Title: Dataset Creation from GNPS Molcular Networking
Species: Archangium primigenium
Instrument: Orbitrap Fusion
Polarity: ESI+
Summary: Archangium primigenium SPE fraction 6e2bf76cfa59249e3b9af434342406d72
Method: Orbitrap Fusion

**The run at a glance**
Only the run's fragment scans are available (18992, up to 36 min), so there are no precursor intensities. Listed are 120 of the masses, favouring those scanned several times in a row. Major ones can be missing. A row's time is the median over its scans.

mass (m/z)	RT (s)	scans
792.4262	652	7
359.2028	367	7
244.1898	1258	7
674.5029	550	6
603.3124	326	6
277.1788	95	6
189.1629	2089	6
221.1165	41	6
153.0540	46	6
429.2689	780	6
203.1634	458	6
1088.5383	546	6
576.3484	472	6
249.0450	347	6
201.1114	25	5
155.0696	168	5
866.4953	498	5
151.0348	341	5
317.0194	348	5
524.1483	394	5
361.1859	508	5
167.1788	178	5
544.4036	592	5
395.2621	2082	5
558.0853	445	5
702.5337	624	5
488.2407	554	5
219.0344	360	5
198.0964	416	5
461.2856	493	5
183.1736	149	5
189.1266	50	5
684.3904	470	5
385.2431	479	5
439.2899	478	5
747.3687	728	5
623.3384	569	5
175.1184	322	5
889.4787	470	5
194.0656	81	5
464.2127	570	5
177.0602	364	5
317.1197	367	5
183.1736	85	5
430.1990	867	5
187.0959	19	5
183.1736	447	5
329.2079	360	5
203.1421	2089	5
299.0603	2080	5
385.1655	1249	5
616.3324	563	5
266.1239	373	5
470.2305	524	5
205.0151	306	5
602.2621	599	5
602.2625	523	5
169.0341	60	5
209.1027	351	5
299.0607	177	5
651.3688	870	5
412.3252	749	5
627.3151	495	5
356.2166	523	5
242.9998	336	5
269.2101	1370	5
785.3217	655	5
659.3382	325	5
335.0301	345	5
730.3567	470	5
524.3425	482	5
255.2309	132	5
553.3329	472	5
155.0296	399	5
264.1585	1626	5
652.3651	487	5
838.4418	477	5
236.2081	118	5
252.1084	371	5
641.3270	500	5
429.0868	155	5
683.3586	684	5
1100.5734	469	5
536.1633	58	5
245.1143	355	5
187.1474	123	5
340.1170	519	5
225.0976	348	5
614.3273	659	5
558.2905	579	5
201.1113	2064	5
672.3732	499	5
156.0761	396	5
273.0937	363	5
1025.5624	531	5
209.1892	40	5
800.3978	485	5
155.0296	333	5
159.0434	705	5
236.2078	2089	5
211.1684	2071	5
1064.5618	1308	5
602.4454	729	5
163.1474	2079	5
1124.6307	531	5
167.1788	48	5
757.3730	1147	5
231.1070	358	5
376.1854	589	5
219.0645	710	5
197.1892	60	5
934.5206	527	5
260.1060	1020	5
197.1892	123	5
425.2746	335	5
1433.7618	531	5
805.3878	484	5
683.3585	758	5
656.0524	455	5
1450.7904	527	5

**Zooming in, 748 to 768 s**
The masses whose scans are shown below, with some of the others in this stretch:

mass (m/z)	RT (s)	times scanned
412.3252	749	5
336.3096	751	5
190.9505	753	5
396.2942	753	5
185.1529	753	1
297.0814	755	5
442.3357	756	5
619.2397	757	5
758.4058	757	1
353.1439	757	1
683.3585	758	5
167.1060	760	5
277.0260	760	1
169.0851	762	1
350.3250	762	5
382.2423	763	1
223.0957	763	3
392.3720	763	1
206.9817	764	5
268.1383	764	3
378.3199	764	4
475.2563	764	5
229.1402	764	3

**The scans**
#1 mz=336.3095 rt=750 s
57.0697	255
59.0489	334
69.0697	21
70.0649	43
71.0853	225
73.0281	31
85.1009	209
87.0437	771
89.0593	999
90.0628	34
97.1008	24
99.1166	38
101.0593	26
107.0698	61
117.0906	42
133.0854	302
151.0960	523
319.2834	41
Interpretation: Tentatively Triethylene Glycol Monododecyl Ether, CCCCCCCCCCCCOCCOCCOCCO or a related isomer (C18H38O4, [M+NH4]+). (p = 0.50).
Peak assignments:
- 57.0697 C4H9+
- 59.0489 C3H7O+
- 71.0853 C5H11+
- 85.1009 C6H13+
- 87.0437 C4H7O2+
- 107.0698 C4H11O3+
- 117.0906 C6H13O2+
- 151.0960 C6H15O4+
- 319.2834 C18H39O4+

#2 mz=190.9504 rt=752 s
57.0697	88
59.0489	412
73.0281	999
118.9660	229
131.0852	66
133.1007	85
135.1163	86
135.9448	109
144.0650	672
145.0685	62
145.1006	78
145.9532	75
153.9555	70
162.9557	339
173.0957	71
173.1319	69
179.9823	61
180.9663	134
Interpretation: Mass differences fit CO to 162.9557.

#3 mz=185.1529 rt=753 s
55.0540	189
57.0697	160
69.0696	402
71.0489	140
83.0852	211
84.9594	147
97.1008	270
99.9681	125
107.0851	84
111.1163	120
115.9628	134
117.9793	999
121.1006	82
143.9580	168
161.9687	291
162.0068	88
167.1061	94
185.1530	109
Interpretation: Likely formula C11H20O2 ([M+H]+, ion C11H21O2+). Much of the strong signal is not assigned to this ion.

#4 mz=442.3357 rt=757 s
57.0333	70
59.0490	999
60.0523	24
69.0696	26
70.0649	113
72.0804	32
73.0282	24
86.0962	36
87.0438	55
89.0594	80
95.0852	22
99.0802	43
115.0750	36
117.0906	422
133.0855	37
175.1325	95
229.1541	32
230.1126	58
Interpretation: [M+NH4]+ of C21H44O8: PPG (7), CC(O)COC(C)COC(C)COC(C)COC(C)COC(C)COC(C)CO, or an isomer much like it. (p = 0.93). Class: Organooxygen compounds.
Structure candidates for C21H44O8 [M+NH4]+, most likely first:
- PPG (7), CC(O)COC(C)COC(C)COC(C)COC(C)COC(C)COC(C)CO, p=41%
- CC(O)COCC(C)OCC(C)OCC(C)OCC(C)OCC(C)OCC(C)O, p=3%
- not listed, p=56%
Peak assignments:
- 57.0333 C3H5O+
- 59.0490 C3H7O+
- 87.0438 C4H7O2+
- 89.0594 C4H9O2+
- 99.0802 C6H11O+
- 117.0906 C6H13O2+
- 175.1325 C9H19O3+

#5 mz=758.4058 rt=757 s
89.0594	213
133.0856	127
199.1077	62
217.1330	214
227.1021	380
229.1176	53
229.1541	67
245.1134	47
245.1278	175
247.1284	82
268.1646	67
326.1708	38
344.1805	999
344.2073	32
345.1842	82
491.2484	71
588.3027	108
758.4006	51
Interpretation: Likely formula C37H55N7O10 ([M+H]+, ion C37H56N7O10+). (p = 0.84). Class: Carboxylic acids and derivatives.
Structure candidates for C37H55N7O10 [M+H]+, most likely first:
- CC(NC(=O)C(N)C(C)C)C(=O)N1CCCC1C(=O)NC(Cc1ccccc1)C(=O)N1CCCC1C(=O)NC(CCC(=O)O)C(=O)NC(C(=O)O)C(C)C (in silico), p=22%
- not listed, p=78%
Peak assignments:
- 199.1077 C9H15N2O3+
- 217.1330 C13H17N2O+
- 227.1021 C10H15N2O4+
- 229.1176 C10H17N2O4+
- 229.1541 C11H21N2O3+
- 245.1134 C11H13N6O+
- 245.1278 C14H17N2O2+
- 268.1646 C13H22N3O3+
- 344.1805 C15H26N3O6+
- 491.2484 C24H35N4O7+
- 588.3027 C31H44N2O9+•
- 758.4006 precursor

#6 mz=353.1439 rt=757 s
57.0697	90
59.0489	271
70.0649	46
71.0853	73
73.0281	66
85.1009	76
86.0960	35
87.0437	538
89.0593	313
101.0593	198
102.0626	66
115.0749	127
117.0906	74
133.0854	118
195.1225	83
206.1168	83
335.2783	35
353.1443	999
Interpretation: Tentative formulas, best first: C15H21N4O6+, score 0.47. By mass alone: 133.0854 C6H13O3+, 117.0906 C6H13O2+, 115.0749 C6H11O2+, 101.0593 C5H9O2+, 89.0593 C4H9O2+, 87.0437 C4H7O2+, 86.0960 C5H12N+, 85.1009 C6H13+, 73.0281 C3H5O2+, 71.0853 C5H11+, 70.0649 C4H8N+, 59.0489 C3H7O+, 57.0697 C4H9+.

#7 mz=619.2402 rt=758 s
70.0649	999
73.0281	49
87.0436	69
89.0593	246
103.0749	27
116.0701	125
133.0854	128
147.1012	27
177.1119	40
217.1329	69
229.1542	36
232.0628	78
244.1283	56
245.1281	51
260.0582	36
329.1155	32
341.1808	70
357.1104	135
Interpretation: By mass alone: 133.0854 C6H13O3+, 116.0701 C5H10NO2+, 89.0593 C4H9O2+, 87.0436 C4H7O2+, 70.0649 C4H8N+.

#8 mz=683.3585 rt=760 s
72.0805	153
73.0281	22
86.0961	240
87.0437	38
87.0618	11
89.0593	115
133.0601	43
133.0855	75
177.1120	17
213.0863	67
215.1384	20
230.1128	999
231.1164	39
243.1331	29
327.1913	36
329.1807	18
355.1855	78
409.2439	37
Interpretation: Likely formula C31H50N6O11 ([M+H]+, ion C31H51N6O11+). (p = 0.83).
Peak assignments:
- 72.0805 C4H10N+
- 86.0961 C5H12N+
- 89.0593 C4H9O2+
- 133.0601 C4H9N2O3+
- 133.0855 C6H13O3+
- 213.0863 C9H13N2O4+
- 230.1128 C9H16N3O4+

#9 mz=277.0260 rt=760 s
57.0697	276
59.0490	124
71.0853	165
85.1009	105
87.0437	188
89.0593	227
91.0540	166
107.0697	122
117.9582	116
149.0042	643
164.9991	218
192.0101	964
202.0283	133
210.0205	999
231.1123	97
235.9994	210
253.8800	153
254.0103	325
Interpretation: By mass alone: 91.0540 C7H7+, 71.0853 C5H11+, 59.0490 C3H7O+, 57.0697 C4H9+.

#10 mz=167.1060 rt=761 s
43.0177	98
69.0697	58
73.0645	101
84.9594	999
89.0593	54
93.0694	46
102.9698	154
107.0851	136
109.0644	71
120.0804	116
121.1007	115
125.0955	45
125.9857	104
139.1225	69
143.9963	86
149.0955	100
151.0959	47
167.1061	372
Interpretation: Mass differences fit CH2O2 to 121.1007, C2H4O2 to 107.0851. By mass alone: 149.0955 C10H13O+, 121.1007 C9H13+, 120.0804 C8H10N+, 109.0644 C7H9O+, 107.0851 C8H11+, 89.0593 C4H9O2+, 73.0645 C4H9O+, 69.0697 C5H9+, 43.0177 C2H3O+.

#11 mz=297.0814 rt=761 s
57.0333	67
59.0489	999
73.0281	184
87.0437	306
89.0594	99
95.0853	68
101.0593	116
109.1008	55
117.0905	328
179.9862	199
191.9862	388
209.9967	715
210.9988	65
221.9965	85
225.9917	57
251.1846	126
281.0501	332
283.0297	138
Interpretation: By mass alone: 101.0593 C5H9O2+, 95.0853 C7H11+, 89.0594 C4H9O2+, 87.0437 C4H7O2+, 73.0281 C3H5O2+, 59.0489 C3H7O+, 57.0333 C3H5O+.

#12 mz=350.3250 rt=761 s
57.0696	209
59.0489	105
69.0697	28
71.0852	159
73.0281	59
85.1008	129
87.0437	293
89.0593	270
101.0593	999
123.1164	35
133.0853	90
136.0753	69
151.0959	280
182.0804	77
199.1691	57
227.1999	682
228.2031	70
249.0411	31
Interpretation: Likely formula C19H40O4 ([M+NH4]+, ion C19H44NO4+). (p = 0.88).
Structure candidates for C19H40O4 [M+NH4]+, most likely first:
- 2-[2-(2-tridecoxyethoxy)ethoxy]ethanol, CCCCCCCCCCCCCOCCOCCOCCO, p=45%
- 2-[2-[2-(11-methyldodecoxy)ethoxy]ethoxy]ethanol, CC(C)CCCCCCCCCCOCCOCCOCCO, p=5%
- not listed, p=50%
Peak assignments:
- 57.0696 C4H9+
- 59.0489 C3H7O+
- 71.0852 C5H11+
- 73.0281 C3H5O2+
- 85.1008 C6H13+
- 87.0437 C4H7O2+
- 101.0593 C5H9O2+
- 151.0959 C6H15O4+

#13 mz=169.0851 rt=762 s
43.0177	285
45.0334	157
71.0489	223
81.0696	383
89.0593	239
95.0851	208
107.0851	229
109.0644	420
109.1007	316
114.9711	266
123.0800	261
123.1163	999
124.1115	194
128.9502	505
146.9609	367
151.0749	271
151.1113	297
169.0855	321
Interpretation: Likely formula C9H12O3 ([M+H]+, ion C9H13O3+). (p = 0.96).
Peak assignments:
- 43.0177 C2H3O+
- 45.0334 C2H5O+
- 71.0489 C4H7O+
- 81.0696 C6H9+
- 89.0593 C4H9O2+
- 95.0851 C7H11+
- 107.0851 C8H11+
- 109.0644 C7H9O+
- 123.0800 C8H11O+
- 151.0749 C9H11O2+
- 169.0855 precursor

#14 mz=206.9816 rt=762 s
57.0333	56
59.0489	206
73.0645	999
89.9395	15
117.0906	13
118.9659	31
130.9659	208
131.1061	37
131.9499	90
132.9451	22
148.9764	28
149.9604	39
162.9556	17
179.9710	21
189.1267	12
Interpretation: Unassigned.

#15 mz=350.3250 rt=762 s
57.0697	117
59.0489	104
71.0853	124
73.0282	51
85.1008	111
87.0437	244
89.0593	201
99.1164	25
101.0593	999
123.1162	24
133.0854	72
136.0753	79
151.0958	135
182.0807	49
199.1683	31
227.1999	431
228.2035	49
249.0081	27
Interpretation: Likely formula C19H40O4 ([M+NH4]+, ion C19H44NO4+). (p = 0.87). Class: Organooxygen compounds.
Structure candidates for C19H40O4 [M+NH4]+, most likely first:
- 2-[2-(2-tridecoxyethoxy)ethoxy]ethanol, CCCCCCCCCCCCCOCCOCCOCCO, p=45%
- 2-[2-[2-(11-methyldodecoxy)ethoxy]ethoxy]ethanol, CC(C)CCCCCCCCCCOCCOCCOCCO, p=5%
- not listed, p=50%
Peak assignments:
- 57.0697 C4H9+
- 59.0489 C3H7O+
- 71.0853 C5H11+
- 73.0282 C3H5O2+
- 85.1008 C6H13+
- 87.0437 C4H7O2+
- 101.0593 C5H9O2+
- 151.0958 C6H15O4+

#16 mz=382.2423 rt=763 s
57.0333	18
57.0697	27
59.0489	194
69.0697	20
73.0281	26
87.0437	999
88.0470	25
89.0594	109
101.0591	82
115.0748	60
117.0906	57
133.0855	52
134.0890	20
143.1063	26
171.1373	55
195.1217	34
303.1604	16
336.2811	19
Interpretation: Tentative formulas, best first: C17H36NO8+, score 0.75. If right, neutral C17H32O8, [M+NH4]+. If C17H36NO8+: fragments: 171.1373 C10H19O2+, 133.0855 C6H13O3+, 117.0906 C6H13O2+, 115.0748 C6H11O2+, 101.0591 C5H9O2+, 89.0594 C4H9O2+, 87.0437 C4H7O2+, 59.0489 C3H7O+.

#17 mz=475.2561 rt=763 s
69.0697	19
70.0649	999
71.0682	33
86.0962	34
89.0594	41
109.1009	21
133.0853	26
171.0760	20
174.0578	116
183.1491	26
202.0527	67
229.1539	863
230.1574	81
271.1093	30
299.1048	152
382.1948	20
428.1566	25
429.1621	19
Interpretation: Best ion formula, uncertain: C21H39N4O6S+. (p = 0.50).
Peak assignments:
- 70.0649 C4H8N+
- 174.0578 C7H12NO2S+
- 202.0527 C8H12NO3S+
- 229.1539 C11H21N2O3+
- 299.1048 C13H19N2O4S+

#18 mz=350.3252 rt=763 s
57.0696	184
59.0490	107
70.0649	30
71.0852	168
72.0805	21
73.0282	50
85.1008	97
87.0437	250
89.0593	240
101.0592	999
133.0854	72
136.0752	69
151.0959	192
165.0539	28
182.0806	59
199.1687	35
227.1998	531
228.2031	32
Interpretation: Likely formula C19H40O4 ([M+NH4]+, ion C19H44NO4+). (p = 0.87). Class: Organooxygen compounds.
Structure candidates for C19H40O4 [M+NH4]+, most likely first:
- 2-[2-(2-tridecoxyethoxy)ethoxy]ethanol, CCCCCCCCCCCCCOCCOCCOCCO, p=45%
- 2-[2-[2-(11-methyldodecoxy)ethoxy]ethoxy]ethanol, CC(C)CCCCCCCCCCOCCOCCOCCO, p=5%
- not listed, p=50%
Peak assignments:
- 57.0696 C4H9+
- 59.0490 C3H7O+
- 71.0852 C5H11+
- 73.0282 C3H5O2+
- 85.1008 C6H13+
- 87.0437 C4H7O2+
- 101.0592 C5H9O2+
- 151.0959 C6H15O4+

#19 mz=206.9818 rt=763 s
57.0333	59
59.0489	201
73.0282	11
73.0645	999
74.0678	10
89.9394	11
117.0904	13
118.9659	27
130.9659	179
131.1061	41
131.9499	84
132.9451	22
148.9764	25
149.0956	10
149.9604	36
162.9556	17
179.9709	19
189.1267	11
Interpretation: Not annotated.

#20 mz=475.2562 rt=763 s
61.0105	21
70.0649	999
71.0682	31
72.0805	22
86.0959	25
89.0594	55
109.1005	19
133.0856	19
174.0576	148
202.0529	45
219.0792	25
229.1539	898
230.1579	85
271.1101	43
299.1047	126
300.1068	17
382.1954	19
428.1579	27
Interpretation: Best ion formula, uncertain: C21H39N4O6S+. (p = 0.50).
Peak assignments:
- 70.0649 C4H8N+
- 174.0576 C7H12NO2S+
- 202.0529 C8H12NO3S+
- 229.1539 C11H21N2O3+
- 271.1101 C12H19N2O3S+
- 299.1047 C13H19N2O4S+

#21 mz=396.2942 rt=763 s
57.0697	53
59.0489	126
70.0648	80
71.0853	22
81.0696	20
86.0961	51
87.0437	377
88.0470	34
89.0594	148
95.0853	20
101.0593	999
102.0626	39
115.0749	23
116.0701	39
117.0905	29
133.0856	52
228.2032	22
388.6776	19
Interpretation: Likely formula C19H38O7 ([M+NH4]+, ion C19H42NO7+). (p = 0.84).
Peak assignments:
- 57.0697 C4H9+
- 59.0489 C3H7O+
- 87.0437 C4H7O2+
- 89.0594 C4H9O2+
- 101.0593 C5H9O2+
- 133.0856 C6H13O3+

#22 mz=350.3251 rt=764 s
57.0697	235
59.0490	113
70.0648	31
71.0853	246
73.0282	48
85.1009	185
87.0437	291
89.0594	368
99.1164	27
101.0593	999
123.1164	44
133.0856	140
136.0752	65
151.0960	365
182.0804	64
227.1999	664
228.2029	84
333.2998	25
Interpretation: Likely formula C19H40O4 ([M+NH4]+, ion C19H44NO4+). (p = 0.88). Class: Organooxygen compounds.
Structure candidates for C19H40O4 [M+NH4]+, most likely first:
- 2-[2-(2-tridecoxyethoxy)ethoxy]ethanol, CCCCCCCCCCCCCOCCOCCOCCO, p=45%
- 2-[2-[2-(11-methyldodecoxy)ethoxy]ethoxy]ethanol, CC(C)CCCCCCCCCCOCCOCCOCCO, p=5%
- not listed, p=50%
Peak assignments:
- 57.0697 C4H9+
- 59.0490 C3H7O+
- 71.0853 C5H11+
- 73.0282 C3H5O2+
- 85.1009 C6H13+
- 87.0437 C4H7O2+
- 101.0593 C5H9O2+
- 123.1164 C9H15+
- 151.0960 C6H15O4+

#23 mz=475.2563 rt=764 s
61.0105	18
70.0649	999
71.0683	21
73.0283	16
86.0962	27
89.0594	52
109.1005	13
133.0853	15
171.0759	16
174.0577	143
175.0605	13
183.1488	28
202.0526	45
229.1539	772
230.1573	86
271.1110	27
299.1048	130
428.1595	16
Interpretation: Best ion formula, uncertain: C21H39N4O6S+. (p = 0.50).
Peak assignments:
- 70.0649 C4H8N+
- 174.0577 C7H12NO2S+
- 202.0526 C8H12NO3S+
- 229.1539 C11H21N2O3+
- 299.1048 C13H19N2O4S+

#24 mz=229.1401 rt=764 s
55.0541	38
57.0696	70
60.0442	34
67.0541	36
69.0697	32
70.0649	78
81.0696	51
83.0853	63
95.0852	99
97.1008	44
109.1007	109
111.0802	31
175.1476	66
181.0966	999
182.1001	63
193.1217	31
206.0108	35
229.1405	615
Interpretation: Ion formula C10H22NaO4+; adduct and structure open. Another ion of the same compound would help confirm this.

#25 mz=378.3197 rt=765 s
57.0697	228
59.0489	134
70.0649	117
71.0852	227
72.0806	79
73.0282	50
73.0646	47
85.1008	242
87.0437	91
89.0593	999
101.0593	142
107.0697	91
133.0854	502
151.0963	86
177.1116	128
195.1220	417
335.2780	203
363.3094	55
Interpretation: Ion formula C20H44NO5+; adduct and structure open. (p = 0.99). Class: Organooxygen compounds.
Peak assignments:
- 57.0697 C4H9+
- 59.0489 C3H7O+
- 71.0852 C5H11+
- 73.0282 C3H5O2+
- 73.0646 C4H9O+
- 85.1008 C6H13+
- 87.0437 C4H7O2+
- 101.0593 C5H9O2+
- 107.0697 C4H11O3+
- 151.0963 C6H15O4+
- 195.1220 C8H19O5+
- 335.2780 C18H39O5+

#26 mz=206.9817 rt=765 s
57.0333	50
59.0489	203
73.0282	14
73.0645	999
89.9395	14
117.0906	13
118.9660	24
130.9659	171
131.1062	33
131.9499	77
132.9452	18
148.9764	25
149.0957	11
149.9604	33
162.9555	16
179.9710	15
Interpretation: Not annotated.

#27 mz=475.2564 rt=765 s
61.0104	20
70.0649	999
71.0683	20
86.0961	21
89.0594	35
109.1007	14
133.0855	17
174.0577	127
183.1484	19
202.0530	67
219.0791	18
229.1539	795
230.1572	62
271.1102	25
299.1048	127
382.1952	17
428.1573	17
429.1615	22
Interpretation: Best ion formula, uncertain: C21H39N4O6S+. (p = 0.50).
Peak assignments:
- 70.0649 C4H8N+
- 174.0577 C7H12NO2S+
- 202.0530 C8H12NO3S+
- 229.1539 C11H21N2O3+
- 299.1048 C13H19N2O4S+

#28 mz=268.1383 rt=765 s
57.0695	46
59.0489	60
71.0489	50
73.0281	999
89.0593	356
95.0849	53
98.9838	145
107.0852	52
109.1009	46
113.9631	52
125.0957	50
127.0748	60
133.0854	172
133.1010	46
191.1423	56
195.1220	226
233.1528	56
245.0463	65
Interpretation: Likely formula C10H18O7 ([M+NH4]+, ion C10H22NO7+). (p = 0.94).
Peak assignments:
- 57.0695 C4H9+
- 59.0489 C3H7O+
- 71.0489 C4H7O+
- 73.0281 C3H5O2+
- 89.0593 C4H9O2+
- 95.0849 C7H11+
- 107.0852 C8H11+
- 109.1009 C8H13+
- 125.0957 C8H13O+
- 127.0748 C7H11O2+
- 133.0854 C6H13O3+
- 195.1220 C8H19O5+

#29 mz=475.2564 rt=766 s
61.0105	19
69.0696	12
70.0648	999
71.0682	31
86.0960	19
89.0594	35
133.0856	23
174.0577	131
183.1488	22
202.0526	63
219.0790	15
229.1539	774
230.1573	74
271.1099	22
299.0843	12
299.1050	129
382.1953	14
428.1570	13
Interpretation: Best ion formula, uncertain: C21H39N4O6S+. (p = 0.50).
Peak assignments:
- 70.0648 C4H8N+
- 174.0577 C7H12NO2S+
- 202.0526 C8H12NO3S+
- 229.1539 C11H21N2O3+
- 299.1050 C13H19N2O4S+

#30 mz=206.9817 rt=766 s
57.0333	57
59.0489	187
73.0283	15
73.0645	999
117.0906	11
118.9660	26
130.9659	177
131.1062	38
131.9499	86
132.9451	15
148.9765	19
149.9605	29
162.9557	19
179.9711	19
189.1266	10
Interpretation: Not annotated.

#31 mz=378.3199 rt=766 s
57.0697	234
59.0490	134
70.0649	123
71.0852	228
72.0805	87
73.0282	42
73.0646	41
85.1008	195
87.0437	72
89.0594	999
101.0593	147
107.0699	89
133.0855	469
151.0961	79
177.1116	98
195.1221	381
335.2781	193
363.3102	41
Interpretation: Ion formula C20H44NO5+; adduct and structure open. (p = 0.99). Class: Organooxygen compounds.
Peak assignments:
- 57.0697 C4H9+
- 59.0490 C3H7O+
- 71.0852 C5H11+
- 73.0282 C3H5O2+
- 73.0646 C4H9O+
- 85.1008 C6H13+
- 87.0437 C4H7O2+
- 101.0593 C5H9O2+
- 107.0699 C4H11O3+
- 151.0961 C6H15O4+
- 195.1221 C8H19O5+
- 335.2781 C18H39O5+

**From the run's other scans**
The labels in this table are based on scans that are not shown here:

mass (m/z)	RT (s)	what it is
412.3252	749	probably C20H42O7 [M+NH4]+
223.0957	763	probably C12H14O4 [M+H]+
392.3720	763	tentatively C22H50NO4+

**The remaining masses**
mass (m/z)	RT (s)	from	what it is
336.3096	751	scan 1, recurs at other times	tentatively Triethylene Glycol Monododecyl Ether or an isomer, C18H38O4 [M+NH4]+, usually a lab contaminant (perhaps background, or a peak's tail)
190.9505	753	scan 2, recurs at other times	not assigned (perhaps background, or a peak's tail)
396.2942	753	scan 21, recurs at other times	probably C19H38O7 [M+NH4]+ (perhaps background, or a peak's tail)
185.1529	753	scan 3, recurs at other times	probably C11H20O2 [M+H]+ (the spectrum may be mixed) (perhaps background, or a peak's tail)
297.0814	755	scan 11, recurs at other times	not assigned (perhaps background, or a peak's tail)
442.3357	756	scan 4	PPG (7) or an isomer, C21H44O8 [M+NH4]+, usually a lab contaminant
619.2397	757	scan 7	not assigned
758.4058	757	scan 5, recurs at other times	probably C37H55N7O10 [M+H]+ (perhaps background, or a peak's tail)
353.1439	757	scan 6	not assigned
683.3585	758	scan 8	probably C31H50N6O11 [M+H]+
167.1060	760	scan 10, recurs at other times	not assigned (perhaps background, or a peak's tail)
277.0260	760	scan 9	not assigned
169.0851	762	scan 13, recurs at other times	probably C9H12O3 [M+H]+ (perhaps background, or a peak's tail)
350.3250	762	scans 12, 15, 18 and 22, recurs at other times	probably C19H40O4 [M+NH4]+ (perhaps background, or a peak's tail)
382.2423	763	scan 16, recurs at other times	not assigned (perhaps background, or a peak's tail)
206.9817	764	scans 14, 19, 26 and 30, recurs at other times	not assigned (perhaps background, or a peak's tail)
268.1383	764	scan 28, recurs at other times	probably C10H18O7 [M+NH4]+ (perhaps background, or a peak's tail)
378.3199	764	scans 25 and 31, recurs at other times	C20H44NO5+ (perhaps background, or a peak's tail)
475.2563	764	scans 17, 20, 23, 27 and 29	tentatively C21H39N4O6S+
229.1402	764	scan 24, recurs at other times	probably C10H22NaO4+ (perhaps background, or a peak's tail)